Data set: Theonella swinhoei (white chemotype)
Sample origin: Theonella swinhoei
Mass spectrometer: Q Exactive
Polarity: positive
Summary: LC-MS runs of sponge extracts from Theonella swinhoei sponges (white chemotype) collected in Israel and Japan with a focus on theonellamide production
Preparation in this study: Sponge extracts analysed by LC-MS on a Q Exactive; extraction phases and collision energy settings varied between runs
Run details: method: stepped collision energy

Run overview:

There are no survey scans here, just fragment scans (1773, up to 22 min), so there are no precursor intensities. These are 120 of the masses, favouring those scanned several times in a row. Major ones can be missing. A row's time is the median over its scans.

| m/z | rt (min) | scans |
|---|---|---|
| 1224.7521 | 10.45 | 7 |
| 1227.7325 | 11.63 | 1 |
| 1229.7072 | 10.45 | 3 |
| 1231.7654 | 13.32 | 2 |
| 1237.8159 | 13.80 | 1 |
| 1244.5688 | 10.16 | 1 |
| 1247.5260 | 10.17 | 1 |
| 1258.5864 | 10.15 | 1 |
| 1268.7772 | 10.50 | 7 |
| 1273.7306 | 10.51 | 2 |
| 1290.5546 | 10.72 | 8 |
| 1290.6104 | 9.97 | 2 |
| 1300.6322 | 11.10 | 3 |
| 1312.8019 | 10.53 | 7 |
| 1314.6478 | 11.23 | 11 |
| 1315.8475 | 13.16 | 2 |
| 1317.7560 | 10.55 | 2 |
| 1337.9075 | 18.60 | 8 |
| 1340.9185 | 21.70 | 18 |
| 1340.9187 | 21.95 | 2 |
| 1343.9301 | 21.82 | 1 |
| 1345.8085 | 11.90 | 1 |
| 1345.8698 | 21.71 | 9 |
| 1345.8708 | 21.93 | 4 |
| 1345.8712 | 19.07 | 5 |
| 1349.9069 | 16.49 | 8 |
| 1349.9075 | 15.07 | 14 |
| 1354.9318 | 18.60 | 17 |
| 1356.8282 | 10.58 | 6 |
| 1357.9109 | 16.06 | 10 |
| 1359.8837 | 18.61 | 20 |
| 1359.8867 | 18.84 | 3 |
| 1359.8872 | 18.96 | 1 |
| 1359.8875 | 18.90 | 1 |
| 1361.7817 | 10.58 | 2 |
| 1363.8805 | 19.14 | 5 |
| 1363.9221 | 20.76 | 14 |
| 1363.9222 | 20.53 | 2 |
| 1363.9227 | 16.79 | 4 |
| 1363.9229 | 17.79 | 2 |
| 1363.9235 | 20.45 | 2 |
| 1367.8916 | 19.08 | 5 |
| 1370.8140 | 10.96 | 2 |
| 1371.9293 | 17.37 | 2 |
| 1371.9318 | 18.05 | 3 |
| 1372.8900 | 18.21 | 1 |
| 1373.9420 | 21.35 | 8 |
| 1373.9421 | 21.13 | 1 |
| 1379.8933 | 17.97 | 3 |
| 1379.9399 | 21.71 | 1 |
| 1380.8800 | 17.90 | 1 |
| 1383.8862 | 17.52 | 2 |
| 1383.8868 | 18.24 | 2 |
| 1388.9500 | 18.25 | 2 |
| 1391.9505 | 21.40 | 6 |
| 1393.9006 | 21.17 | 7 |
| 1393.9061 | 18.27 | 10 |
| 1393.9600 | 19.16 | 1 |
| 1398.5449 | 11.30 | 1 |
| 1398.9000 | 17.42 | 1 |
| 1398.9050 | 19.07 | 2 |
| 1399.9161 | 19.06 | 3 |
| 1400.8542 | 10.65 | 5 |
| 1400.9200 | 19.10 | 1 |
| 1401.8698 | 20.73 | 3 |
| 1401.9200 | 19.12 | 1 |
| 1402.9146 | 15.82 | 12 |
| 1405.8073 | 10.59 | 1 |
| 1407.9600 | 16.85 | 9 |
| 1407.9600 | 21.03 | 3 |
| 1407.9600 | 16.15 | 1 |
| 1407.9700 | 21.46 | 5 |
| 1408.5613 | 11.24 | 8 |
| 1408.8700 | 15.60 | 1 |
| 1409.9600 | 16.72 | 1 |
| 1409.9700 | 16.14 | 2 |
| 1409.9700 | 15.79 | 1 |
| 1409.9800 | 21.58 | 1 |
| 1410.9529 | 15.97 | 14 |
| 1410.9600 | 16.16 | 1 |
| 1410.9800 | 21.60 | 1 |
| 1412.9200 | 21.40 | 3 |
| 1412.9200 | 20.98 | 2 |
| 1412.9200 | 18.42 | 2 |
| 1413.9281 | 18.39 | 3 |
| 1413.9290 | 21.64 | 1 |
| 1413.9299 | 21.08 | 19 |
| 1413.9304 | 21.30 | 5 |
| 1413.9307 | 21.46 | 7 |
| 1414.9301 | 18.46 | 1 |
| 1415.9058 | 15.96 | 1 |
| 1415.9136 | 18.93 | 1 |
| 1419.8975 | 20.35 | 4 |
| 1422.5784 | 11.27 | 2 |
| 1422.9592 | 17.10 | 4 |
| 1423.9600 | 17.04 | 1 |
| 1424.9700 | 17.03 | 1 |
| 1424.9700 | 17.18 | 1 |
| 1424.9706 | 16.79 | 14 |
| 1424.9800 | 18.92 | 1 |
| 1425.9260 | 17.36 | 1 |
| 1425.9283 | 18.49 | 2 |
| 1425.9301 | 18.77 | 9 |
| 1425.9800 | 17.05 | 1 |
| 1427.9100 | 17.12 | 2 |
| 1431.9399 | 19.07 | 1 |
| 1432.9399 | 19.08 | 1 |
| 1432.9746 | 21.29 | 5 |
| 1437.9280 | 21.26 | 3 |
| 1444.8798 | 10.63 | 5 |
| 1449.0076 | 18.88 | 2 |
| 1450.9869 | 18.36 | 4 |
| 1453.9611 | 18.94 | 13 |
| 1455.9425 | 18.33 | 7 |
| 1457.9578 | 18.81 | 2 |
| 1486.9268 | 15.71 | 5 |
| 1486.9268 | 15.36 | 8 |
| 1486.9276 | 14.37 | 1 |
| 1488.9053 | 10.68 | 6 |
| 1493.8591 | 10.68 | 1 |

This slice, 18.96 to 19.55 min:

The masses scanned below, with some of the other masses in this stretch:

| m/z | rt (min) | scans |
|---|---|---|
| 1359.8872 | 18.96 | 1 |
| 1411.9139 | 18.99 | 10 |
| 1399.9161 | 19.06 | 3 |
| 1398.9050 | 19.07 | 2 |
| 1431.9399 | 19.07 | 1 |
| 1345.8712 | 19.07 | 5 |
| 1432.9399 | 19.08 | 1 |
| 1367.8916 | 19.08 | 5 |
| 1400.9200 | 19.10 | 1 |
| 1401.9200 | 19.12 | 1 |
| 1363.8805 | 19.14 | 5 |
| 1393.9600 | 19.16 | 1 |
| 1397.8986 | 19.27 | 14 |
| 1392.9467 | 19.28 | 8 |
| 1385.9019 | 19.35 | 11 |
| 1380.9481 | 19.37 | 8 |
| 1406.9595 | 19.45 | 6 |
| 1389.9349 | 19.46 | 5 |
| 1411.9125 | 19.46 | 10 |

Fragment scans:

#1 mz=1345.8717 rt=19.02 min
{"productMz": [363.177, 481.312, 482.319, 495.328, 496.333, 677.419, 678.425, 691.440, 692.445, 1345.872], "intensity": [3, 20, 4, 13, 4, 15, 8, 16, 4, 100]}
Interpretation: Likely formula C73H126O20 ([M+Na]+, ion C73H126NaO20+).

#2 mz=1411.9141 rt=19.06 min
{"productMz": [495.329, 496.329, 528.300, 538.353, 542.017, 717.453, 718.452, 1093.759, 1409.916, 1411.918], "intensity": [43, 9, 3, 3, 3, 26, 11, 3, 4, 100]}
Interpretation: Tentative composition C78H132NaO20+.

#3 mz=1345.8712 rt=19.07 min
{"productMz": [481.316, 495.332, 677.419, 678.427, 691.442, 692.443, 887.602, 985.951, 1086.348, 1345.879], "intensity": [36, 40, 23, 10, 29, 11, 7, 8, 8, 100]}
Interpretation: Likely formula C73H126O20 ([M+Na]+, ion C73H126NaO20+). Estimated probability 0.87.
Possible structures for C73H126O20 [M+Na]+ (probability):
- COC1CC(C)OC(CCC(C)C(O)C(C)C2OC(=O)C(C)=CCC(O)CC3C=CCC(CC(OC)C(C)C(O)CC(O)C(C)C(C(C)C(O)C(C)CCC4CC(OC)CC(C)O4)OC(=O)C(C)=CCC(O)CC4C=CCC(CC(OC)CC(O)CC(O)C2C)O4)O3)C1, p=0.10
- bistheonellide C, COC1CC(C)OC(CCC(C)C(O)C(C)C2OC(=O)C(C)=CCC(O)CC3C=CCC(CC(OC)C(C)C(O)CC(O)C(C)C(C(C)C(O)C(C)CCC4CC(OC)CC(C)O4)OC(=O)C(C)=CCC(O)CC4C=CCC(CC(O)C(C)C(O)CC(O)C2C)O4)O3)C1, p=0.06
- COC1CC(C)OC(CCC(C)C(O)C(C)C2CC(O)CC(O)C(C)C(OC)CC3CC=CC(CC(O)CC=C(C)C(=O)OC(C(C)C(O)C(C)CCC4CC(OC)CC(C)O4)C(C)C(O)CC(O)C(C)C(OC)CC4CC=CC(CC(O)CC=C(C)C(=O)O2)O4)O3)C1 (in silico), p=0.06
- COC1CCOC(CCC(C)C(O)C(C)C2OC(=O)C(C)=CCC(O)CC3C=CCC(CC(OC)C(C)C(O)CC(O)C(C)C(C(C)C(O)C(C)CCC4CC(OC)CC(C)O4)OC(=O)C(C)=CCC(O)CC4C=CCC(CC(OC)C(C)C(O)CC(O)C2C)O4)O3)C1, p=0.05
- COC1CC(C)OC(CCC(C)C(O)C(C)C2OC(=O)C(C)=CCC(O)CC3C=CCC(CC(OC)C(C)C(O)CC(O)C(C)C(C(C)C(O)C(C)CCC4CC(O)CC(C)O4)OC(=O)C(C)=CCC(O)CC4C=CCC(CC(OC)C(C)C(O)CC(O)C2C)O4)O3)C1 (in silico), p=0.04
- none of these, p=0.69

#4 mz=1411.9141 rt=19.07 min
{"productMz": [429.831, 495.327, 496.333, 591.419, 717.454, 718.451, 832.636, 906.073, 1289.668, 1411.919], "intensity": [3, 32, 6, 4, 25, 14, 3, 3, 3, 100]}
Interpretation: Tentative composition C78H132NaO20+.

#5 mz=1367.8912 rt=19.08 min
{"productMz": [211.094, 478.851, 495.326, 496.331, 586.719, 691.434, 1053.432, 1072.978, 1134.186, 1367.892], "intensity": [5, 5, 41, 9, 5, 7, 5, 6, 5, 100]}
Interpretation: Tentative composition C76H128NaO19+. Another ion of the same compound would help confirm this.

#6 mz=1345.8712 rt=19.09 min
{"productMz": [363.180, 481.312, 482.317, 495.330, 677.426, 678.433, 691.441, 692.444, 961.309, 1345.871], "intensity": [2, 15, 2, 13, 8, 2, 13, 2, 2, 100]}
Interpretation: Likely formula C73H126O20 ([M+Na]+, ion C73H126NaO20+). Estimated probability 0.87.
Possible structures for C73H126O20 [M+Na]+ (probability):
- COC1CC(C)OC(CCC(C)C(O)C(C)C2OC(=O)C(C)=CCC(O)CC3C=CCC(CC(OC)C(C)C(O)CC(O)C(C)C(C(C)C(O)C(C)CCC4CC(OC)CC(C)O4)OC(=O)C(C)=CCC(O)CC4C=CCC(CC(OC)CC(O)CC(O)C2C)O4)O3)C1, p=0.10
- bistheonellide C, COC1CC(C)OC(CCC(C)C(O)C(C)C2OC(=O)C(C)=CCC(O)CC3C=CCC(CC(OC)C(C)C(O)CC(O)C(C)C(C(C)C(O)C(C)CCC4CC(OC)CC(C)O4)OC(=O)C(C)=CCC(O)CC4C=CCC(CC(O)C(C)C(O)CC(O)C2C)O4)O3)C1, p=0.06
- COC1CC(C)OC(CCC(C)C(O)C(C)C2CC(O)CC(O)C(C)C(OC)CC3CC=CC(CC(O)CC=C(C)C(=O)OC(C(C)C(O)C(C)CCC4CC(OC)CC(C)O4)C(C)C(O)CC(O)C(C)C(OC)CC4CC=CC(CC(O)CC=C(C)C(=O)O2)O4)O3)C1 (in silico), p=0.06
- COC1CCOC(CCC(C)C(O)C(C)C2OC(=O)C(C)=CCC(O)CC3C=CCC(CC(OC)C(C)C(O)CC(O)C(C)C(C(C)C(O)C(C)CCC4CC(OC)CC(C)O4)OC(=O)C(C)=CCC(O)CC4C=CCC(CC(OC)C(C)C(O)CC(O)C2C)O4)O3)C1, p=0.05
- COC1CC(C)OC(CCC(C)C(O)C(C)C2OC(=O)C(C)=CCC(O)CC3C=CCC(CC(OC)C(C)C(O)CC(O)C(C)C(C(C)C(O)C(C)CCC4CC(O)CC(C)O4)OC(=O)C(C)=CCC(O)CC4C=CCC(CC(OC)C(C)C(O)CC(O)C2C)O4)O3)C1 (in silico), p=0.04
- none of these, p=0.69

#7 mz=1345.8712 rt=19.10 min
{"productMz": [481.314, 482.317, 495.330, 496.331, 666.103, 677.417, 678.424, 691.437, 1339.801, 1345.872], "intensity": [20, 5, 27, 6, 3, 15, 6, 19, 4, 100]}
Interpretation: Likely formula C73H126O20 ([M+Na]+, ion C73H126NaO20+).

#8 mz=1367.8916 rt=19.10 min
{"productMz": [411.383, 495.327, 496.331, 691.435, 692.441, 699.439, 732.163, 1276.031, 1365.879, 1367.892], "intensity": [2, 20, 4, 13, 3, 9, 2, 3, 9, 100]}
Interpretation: Tentative composition C76H128NaO19+. Another ion of the same compound would help confirm this.

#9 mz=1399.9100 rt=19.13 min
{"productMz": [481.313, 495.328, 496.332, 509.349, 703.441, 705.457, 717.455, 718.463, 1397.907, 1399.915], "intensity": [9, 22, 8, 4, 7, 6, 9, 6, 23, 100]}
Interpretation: Tentatively swinholide B, COC1CC(C)OC(CCC(C)C(O)C(C)C2OC(=O)C=CC(C)=CCC(O)CC3C=CCC(CC(OC)C(C)C(O)CC(O)C(C)C(C(C)C(O)C(C)CCC4CC(OC)CC(C)O4)OC(=O)C=CC(C)=CCC(O)CC4C=CCC(CC(OC)CC(O)CC(O)C2C)O4)O3)C1 or a related isomer (C77H130O20, [M+Na]+). What was isolated is the M+2 isotope of that ion. Estimated probability 0.50.

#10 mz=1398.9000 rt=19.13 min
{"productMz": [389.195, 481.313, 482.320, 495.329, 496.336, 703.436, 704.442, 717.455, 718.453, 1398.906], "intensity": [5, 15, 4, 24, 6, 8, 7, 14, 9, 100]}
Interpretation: Tentatively swinholide B, COC1CC(C)OC(CCC(C)C(O)C(C)C2OC(=O)C=CC(C)=CCC(O)CC3C=CCC(CC(OC)C(C)C(O)CC(O)C(C)C(C(C)C(O)C(C)CCC4CC(OC)CC(C)O4)OC(=O)C=CC(C)=CCC(O)CC4C=CCC(CC(OC)CC(O)CC(O)C2C)O4)O3)C1 or a related isomer (C77H130O20, [M+Na]+). What was isolated is the M+1 isotope of that ion. Estimated probability 0.50.

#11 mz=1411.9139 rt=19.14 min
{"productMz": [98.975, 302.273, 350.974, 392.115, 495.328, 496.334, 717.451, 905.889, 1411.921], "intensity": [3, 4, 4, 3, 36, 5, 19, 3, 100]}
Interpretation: Tentative composition C78H132NaO20+. Estimated probability 0.57.

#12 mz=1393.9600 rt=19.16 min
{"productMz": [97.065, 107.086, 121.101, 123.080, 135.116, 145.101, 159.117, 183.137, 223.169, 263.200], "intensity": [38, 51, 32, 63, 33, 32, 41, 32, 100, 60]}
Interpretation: Small ions: 107.086 C8H11+, 97.065 C6H9O+.

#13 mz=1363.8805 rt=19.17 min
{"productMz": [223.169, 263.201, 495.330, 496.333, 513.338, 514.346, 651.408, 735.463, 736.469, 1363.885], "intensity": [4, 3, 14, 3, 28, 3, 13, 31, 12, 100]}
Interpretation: No annotation.

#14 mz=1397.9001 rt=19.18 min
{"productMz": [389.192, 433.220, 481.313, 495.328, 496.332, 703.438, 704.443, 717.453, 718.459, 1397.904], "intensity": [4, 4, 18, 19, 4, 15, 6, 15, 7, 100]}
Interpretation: Tentatively swinholide B, COC1CC(C)OC(CCC(C)C(O)C(C)C2OC(=O)C=CC(C)=CCC(O)CC3C=CCC(CC(OC)C(C)C(O)CC(O)C(C)C(C(C)C(O)C(C)CCC4CC(OC)CC(C)O4)OC(=O)C=CC(C)=CCC(O)CC4C=CCC(CC(OC)CC(O)CC(O)C2C)O4)O3)C1 or a related isomer (C77H130O20, [M+Na]+).

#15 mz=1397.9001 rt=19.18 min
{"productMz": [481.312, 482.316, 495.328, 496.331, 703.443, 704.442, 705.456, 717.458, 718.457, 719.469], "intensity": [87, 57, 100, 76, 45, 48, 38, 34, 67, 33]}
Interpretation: Tentatively swinholide B, COC1CC(C)OC(CCC(C)C(O)C(C)C2OC(=O)C=CC(C)=CCC(O)CC3C=CCC(CC(OC)C(C)C(O)CC(O)C(C)C(C(C)C(O)C(C)CCC4CC(OC)CC(C)O4)OC(=O)C=CC(C)=CCC(O)CC4C=CCC(CC(OC)CC(O)CC(O)C2C)O4)O3)C1 or a related isomer (C77H130O20, [M+Na]+). Estimated probability 0.51.

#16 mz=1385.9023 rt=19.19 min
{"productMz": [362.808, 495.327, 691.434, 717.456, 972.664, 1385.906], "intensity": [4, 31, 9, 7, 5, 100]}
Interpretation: Tentative composition C76H130NaO20+. This scan alone may not settle the call. Estimated probability 0.74.
Possible structures for C76H130O20 [M+Na]+ (probability):
- hurghadolide A, COC1CC(C)OC(CCC(C)C(O)C(C)C2OC(=O)C=CC(C)=CCC(O)CC3C=CCC(CC(OC)C(C)C(O)CC(O)C(C)C(C(C)C(O)C(C)CCC4CC(OC)CC(C)O4)OC(=O)C(C)=CCC(O)CC4C=CCC(CC(OC)C(C)C(O)CC(O)C2C)O4)O3)C1, p=0.22
- none of these, p=0.78

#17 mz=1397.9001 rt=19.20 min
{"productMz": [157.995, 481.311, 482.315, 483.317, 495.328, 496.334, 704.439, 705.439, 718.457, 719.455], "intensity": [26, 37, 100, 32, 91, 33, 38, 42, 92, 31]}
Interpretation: Tentative composition C77H130NaO20+. This scan alone may not settle the call. Much of the strong signal is not assigned to this ion.

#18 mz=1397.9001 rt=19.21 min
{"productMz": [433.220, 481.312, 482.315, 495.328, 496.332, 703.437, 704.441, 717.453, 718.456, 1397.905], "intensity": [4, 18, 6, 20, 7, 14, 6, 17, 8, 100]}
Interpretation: Tentatively swinholide B, COC1CC(C)OC(CCC(C)C(O)C(C)C2OC(=O)C=CC(C)=CCC(O)CC3C=CCC(CC(OC)C(C)C(O)CC(O)C(C)C(C(C)C(O)C(C)CCC4CC(OC)CC(C)O4)OC(=O)C=CC(C)=CCC(O)CC4C=CCC(CC(OC)CC(O)CC(O)C2C)O4)O3)C1 or a related isomer (C77H130O20, [M+Na]+).

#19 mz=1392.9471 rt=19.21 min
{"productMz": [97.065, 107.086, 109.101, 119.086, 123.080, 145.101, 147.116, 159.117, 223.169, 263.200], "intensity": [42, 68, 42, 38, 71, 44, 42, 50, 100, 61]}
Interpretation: Likely formula C77H130O20 ([M+NH4]+, ion C77H134NO20+). Estimated probability 0.74.

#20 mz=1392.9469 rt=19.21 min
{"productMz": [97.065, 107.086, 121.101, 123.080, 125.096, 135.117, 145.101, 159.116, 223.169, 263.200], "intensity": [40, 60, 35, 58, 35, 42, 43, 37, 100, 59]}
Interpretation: Likely formula C77H130O20 ([M+NH4]+, ion C77H134NO20+). Estimated probability 0.73.

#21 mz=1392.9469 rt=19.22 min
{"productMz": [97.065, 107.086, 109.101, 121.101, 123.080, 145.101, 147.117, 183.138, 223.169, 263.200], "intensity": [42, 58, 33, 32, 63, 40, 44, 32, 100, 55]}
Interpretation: Tentative composition C77H134NO20+. Estimated probability 0.78.

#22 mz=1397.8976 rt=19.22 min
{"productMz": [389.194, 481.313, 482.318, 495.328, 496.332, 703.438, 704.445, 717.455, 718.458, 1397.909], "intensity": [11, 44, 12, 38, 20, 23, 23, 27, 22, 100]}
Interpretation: Tentatively swinholide B, COC1CC(C)OC(CCC(C)C(O)C(C)C2OC(=O)C=CC(C)=CCC(O)CC3C=CCC(CC(OC)C(C)C(O)CC(O)C(C)C(C(C)C(O)C(C)CCC4CC(OC)CC(C)O4)OC(=O)C=CC(C)=CCC(O)CC4C=CCC(CC(OC)CC(O)CC(O)C2C)O4)O3)C1 or a related isomer (C77H130O20, [M+Na]+). Estimated probability 0.51.

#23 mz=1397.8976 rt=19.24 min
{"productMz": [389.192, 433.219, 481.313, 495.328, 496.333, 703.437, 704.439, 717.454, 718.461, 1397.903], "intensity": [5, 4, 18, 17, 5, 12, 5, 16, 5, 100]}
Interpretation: Tentatively swinholide B, COC1CC(C)OC(CCC(C)C(O)C(C)C2OC(=O)C=CC(C)=CCC(O)CC3C=CCC(CC(OC)C(C)C(O)CC(O)C(C)C(C(C)C(O)C(C)CCC4CC(OC)CC(C)O4)OC(=O)C=CC(C)=CCC(O)CC4C=CCC(CC(OC)CC(O)CC(O)C2C)O4)O3)C1 or a related isomer (C77H130O20, [M+Na]+).

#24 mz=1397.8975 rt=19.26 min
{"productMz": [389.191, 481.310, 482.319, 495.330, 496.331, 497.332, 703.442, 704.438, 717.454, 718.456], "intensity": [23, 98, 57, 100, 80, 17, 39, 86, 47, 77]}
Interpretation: Tentatively swinholide B, COC1CC(C)OC(CCC(C)C(O)C(C)C2OC(=O)C=CC(C)=CCC(O)CC3C=CCC(CC(OC)C(C)C(O)CC(O)C(C)C(C(C)C(O)C(C)CCC4CC(OC)CC(C)O4)OC(=O)C=CC(C)=CCC(O)CC4C=CCC(CC(OC)CC(O)CC(O)C2C)O4)O3)C1 or a related isomer (C77H130O20, [M+Na]+).

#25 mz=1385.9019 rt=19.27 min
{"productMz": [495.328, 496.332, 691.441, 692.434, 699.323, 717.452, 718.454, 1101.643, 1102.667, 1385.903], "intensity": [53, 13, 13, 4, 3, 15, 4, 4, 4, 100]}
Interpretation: Tentative composition C76H130NaO20+. Estimated probability 0.56.

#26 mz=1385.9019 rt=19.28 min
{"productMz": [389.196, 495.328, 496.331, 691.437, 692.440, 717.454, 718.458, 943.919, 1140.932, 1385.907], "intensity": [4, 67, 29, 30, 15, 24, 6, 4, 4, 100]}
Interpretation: Tentative composition C76H130NaO20+. Estimated probability 0.56.

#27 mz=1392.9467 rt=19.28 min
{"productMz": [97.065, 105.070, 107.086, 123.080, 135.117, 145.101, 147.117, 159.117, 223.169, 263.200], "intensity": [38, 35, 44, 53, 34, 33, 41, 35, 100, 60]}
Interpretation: Likely formula C77H130O20 ([M+NH4]+, ion C77H134NO20+). This scan alone may not settle the call. Estimated probability 0.72.

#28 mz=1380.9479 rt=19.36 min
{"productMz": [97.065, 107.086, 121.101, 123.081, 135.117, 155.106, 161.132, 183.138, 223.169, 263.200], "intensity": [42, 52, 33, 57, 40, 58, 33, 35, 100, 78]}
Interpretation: Tentative composition C76H134NO20+. Estimated probability 0.78.

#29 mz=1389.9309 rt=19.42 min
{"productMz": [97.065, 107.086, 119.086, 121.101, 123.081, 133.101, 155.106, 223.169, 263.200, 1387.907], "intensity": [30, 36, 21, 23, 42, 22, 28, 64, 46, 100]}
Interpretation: Tentative composition C78H133O20+.

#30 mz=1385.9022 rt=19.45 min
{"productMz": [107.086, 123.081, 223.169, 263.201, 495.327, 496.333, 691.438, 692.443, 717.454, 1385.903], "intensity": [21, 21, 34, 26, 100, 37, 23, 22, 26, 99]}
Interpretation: Likely formula C76H130O20 ([M+Na]+, ion C76H130NaO20+). Another ion of the same compound would help confirm this. Estimated probability 0.72.

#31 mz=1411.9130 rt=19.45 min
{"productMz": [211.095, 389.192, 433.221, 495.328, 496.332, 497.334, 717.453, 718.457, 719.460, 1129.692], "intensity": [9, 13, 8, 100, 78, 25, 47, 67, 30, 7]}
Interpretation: Likely formula C78H132O20 ([M+Na]+, ion C78H132NaO20+). Estimated probability 0.77.
Possible structures for C78H132O20 [M+Na]+ (probability):
- Swinholide A, COC1CC(C)OC(CCC(C)C(O)C(C)C2OC(=O)C=CC(C)=CCC(O)CC3C=CCC(CC(OC)C(C)C(O)CC(O)C(C)C(C(C)C(O)C(C)CCC4CC(OC)CC(C)O4)OC(=O)C=CC(C)=CCC(O)CC4C=CCC(CC(OC)C(C)C(O)CC(O)C2C)O4)O3)C1, p=0.23
- none of these, p=0.77

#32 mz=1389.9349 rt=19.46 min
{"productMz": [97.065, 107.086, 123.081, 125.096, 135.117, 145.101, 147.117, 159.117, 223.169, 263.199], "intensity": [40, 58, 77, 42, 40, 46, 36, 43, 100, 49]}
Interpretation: Tentative composition C78H133O20+. Estimated probability 0.81.

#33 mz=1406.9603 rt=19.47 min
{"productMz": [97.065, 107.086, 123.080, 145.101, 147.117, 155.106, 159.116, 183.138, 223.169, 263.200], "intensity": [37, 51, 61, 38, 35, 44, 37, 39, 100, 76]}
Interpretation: Tentative composition C78H136NO20+. This scan alone may not settle the call. Estimated probability 0.81.

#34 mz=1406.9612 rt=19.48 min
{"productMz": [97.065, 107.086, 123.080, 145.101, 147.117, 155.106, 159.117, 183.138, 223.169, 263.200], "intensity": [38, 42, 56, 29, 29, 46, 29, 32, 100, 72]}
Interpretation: Tentative composition C78H136NO20+. This scan alone may not settle the call. Estimated probability 0.81.

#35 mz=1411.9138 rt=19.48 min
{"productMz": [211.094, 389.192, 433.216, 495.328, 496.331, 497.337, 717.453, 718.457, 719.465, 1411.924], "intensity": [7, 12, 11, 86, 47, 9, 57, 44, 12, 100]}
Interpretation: Tentative composition C78H132NaO20+. Estimated probability 0.78.

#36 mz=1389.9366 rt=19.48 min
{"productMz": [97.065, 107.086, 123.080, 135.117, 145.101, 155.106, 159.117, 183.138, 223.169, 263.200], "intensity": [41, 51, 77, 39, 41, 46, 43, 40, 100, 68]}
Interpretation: Tentative composition C78H133O20+. Estimated probability 0.81.

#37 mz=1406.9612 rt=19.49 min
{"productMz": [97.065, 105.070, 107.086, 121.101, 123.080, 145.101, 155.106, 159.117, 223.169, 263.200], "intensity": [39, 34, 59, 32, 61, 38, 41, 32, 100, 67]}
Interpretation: Tentative composition C78H136NO20+. This scan alone may not settle the call. Estimated probability 0.81.

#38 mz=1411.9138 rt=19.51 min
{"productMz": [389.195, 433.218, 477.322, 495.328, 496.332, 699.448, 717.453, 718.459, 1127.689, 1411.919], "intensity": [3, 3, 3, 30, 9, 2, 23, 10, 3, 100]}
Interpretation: Tentative composition C78H132NaO20+.

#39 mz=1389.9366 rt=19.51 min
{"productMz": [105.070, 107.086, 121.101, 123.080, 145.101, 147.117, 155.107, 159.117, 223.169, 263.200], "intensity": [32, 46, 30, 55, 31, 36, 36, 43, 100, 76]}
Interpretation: Tentative composition C78H133O20+. Estimated probability 0.81.

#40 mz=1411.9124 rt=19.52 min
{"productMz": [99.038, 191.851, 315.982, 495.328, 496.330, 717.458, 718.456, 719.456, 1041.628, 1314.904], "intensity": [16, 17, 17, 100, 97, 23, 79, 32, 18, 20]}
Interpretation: Tentative composition C78H132NaO20+. Another ion of the same compound would help confirm this.

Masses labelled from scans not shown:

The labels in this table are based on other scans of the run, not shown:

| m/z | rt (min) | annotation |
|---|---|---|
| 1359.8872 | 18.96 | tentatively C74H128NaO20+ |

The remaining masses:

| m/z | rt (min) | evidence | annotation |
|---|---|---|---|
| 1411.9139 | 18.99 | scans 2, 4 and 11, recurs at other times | tentatively C78H132NaO20+ (perhaps background, or a peak's tail) |
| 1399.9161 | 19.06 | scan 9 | perhaps an isotope peak of C77H130NaO20+ |
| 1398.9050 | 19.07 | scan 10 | perhaps an isotope peak of C77H130NaO20+ |
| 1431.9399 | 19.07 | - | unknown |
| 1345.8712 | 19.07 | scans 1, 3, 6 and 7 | probably C73H126O20 [M+Na]+ |
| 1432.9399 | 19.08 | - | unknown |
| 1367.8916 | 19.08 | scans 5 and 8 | tentatively C76H128NaO19+ |
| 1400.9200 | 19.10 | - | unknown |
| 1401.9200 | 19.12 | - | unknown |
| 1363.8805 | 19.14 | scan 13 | unknown |
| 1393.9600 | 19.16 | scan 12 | unknown |
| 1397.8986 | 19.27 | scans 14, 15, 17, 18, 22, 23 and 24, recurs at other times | tentatively swinholide B or an isomer, C77H130O20 [M+Na]+ (perhaps background, or a peak's tail) |
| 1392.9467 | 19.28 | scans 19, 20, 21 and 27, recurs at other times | probably C77H130O20 [M+NH4]+ (perhaps background, or a peak's tail) |
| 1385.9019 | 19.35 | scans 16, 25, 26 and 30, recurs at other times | probably C76H130O20 [M+Na]+ (perhaps background, or a peak's tail) |
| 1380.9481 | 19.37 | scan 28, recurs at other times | tentatively C76H134NO20+ (perhaps background, or a peak's tail) |
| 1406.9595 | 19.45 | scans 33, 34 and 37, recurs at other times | tentatively C78H136NO20+ (perhaps background, or a peak's tail) |
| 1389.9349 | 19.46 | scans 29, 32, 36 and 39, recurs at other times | tentatively C78H133O20+ (perhaps background, or a peak's tail) |
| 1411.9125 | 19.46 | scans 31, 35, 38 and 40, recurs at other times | probably C78H132O20 [M+Na]+ (perhaps background, or a peak's tail) |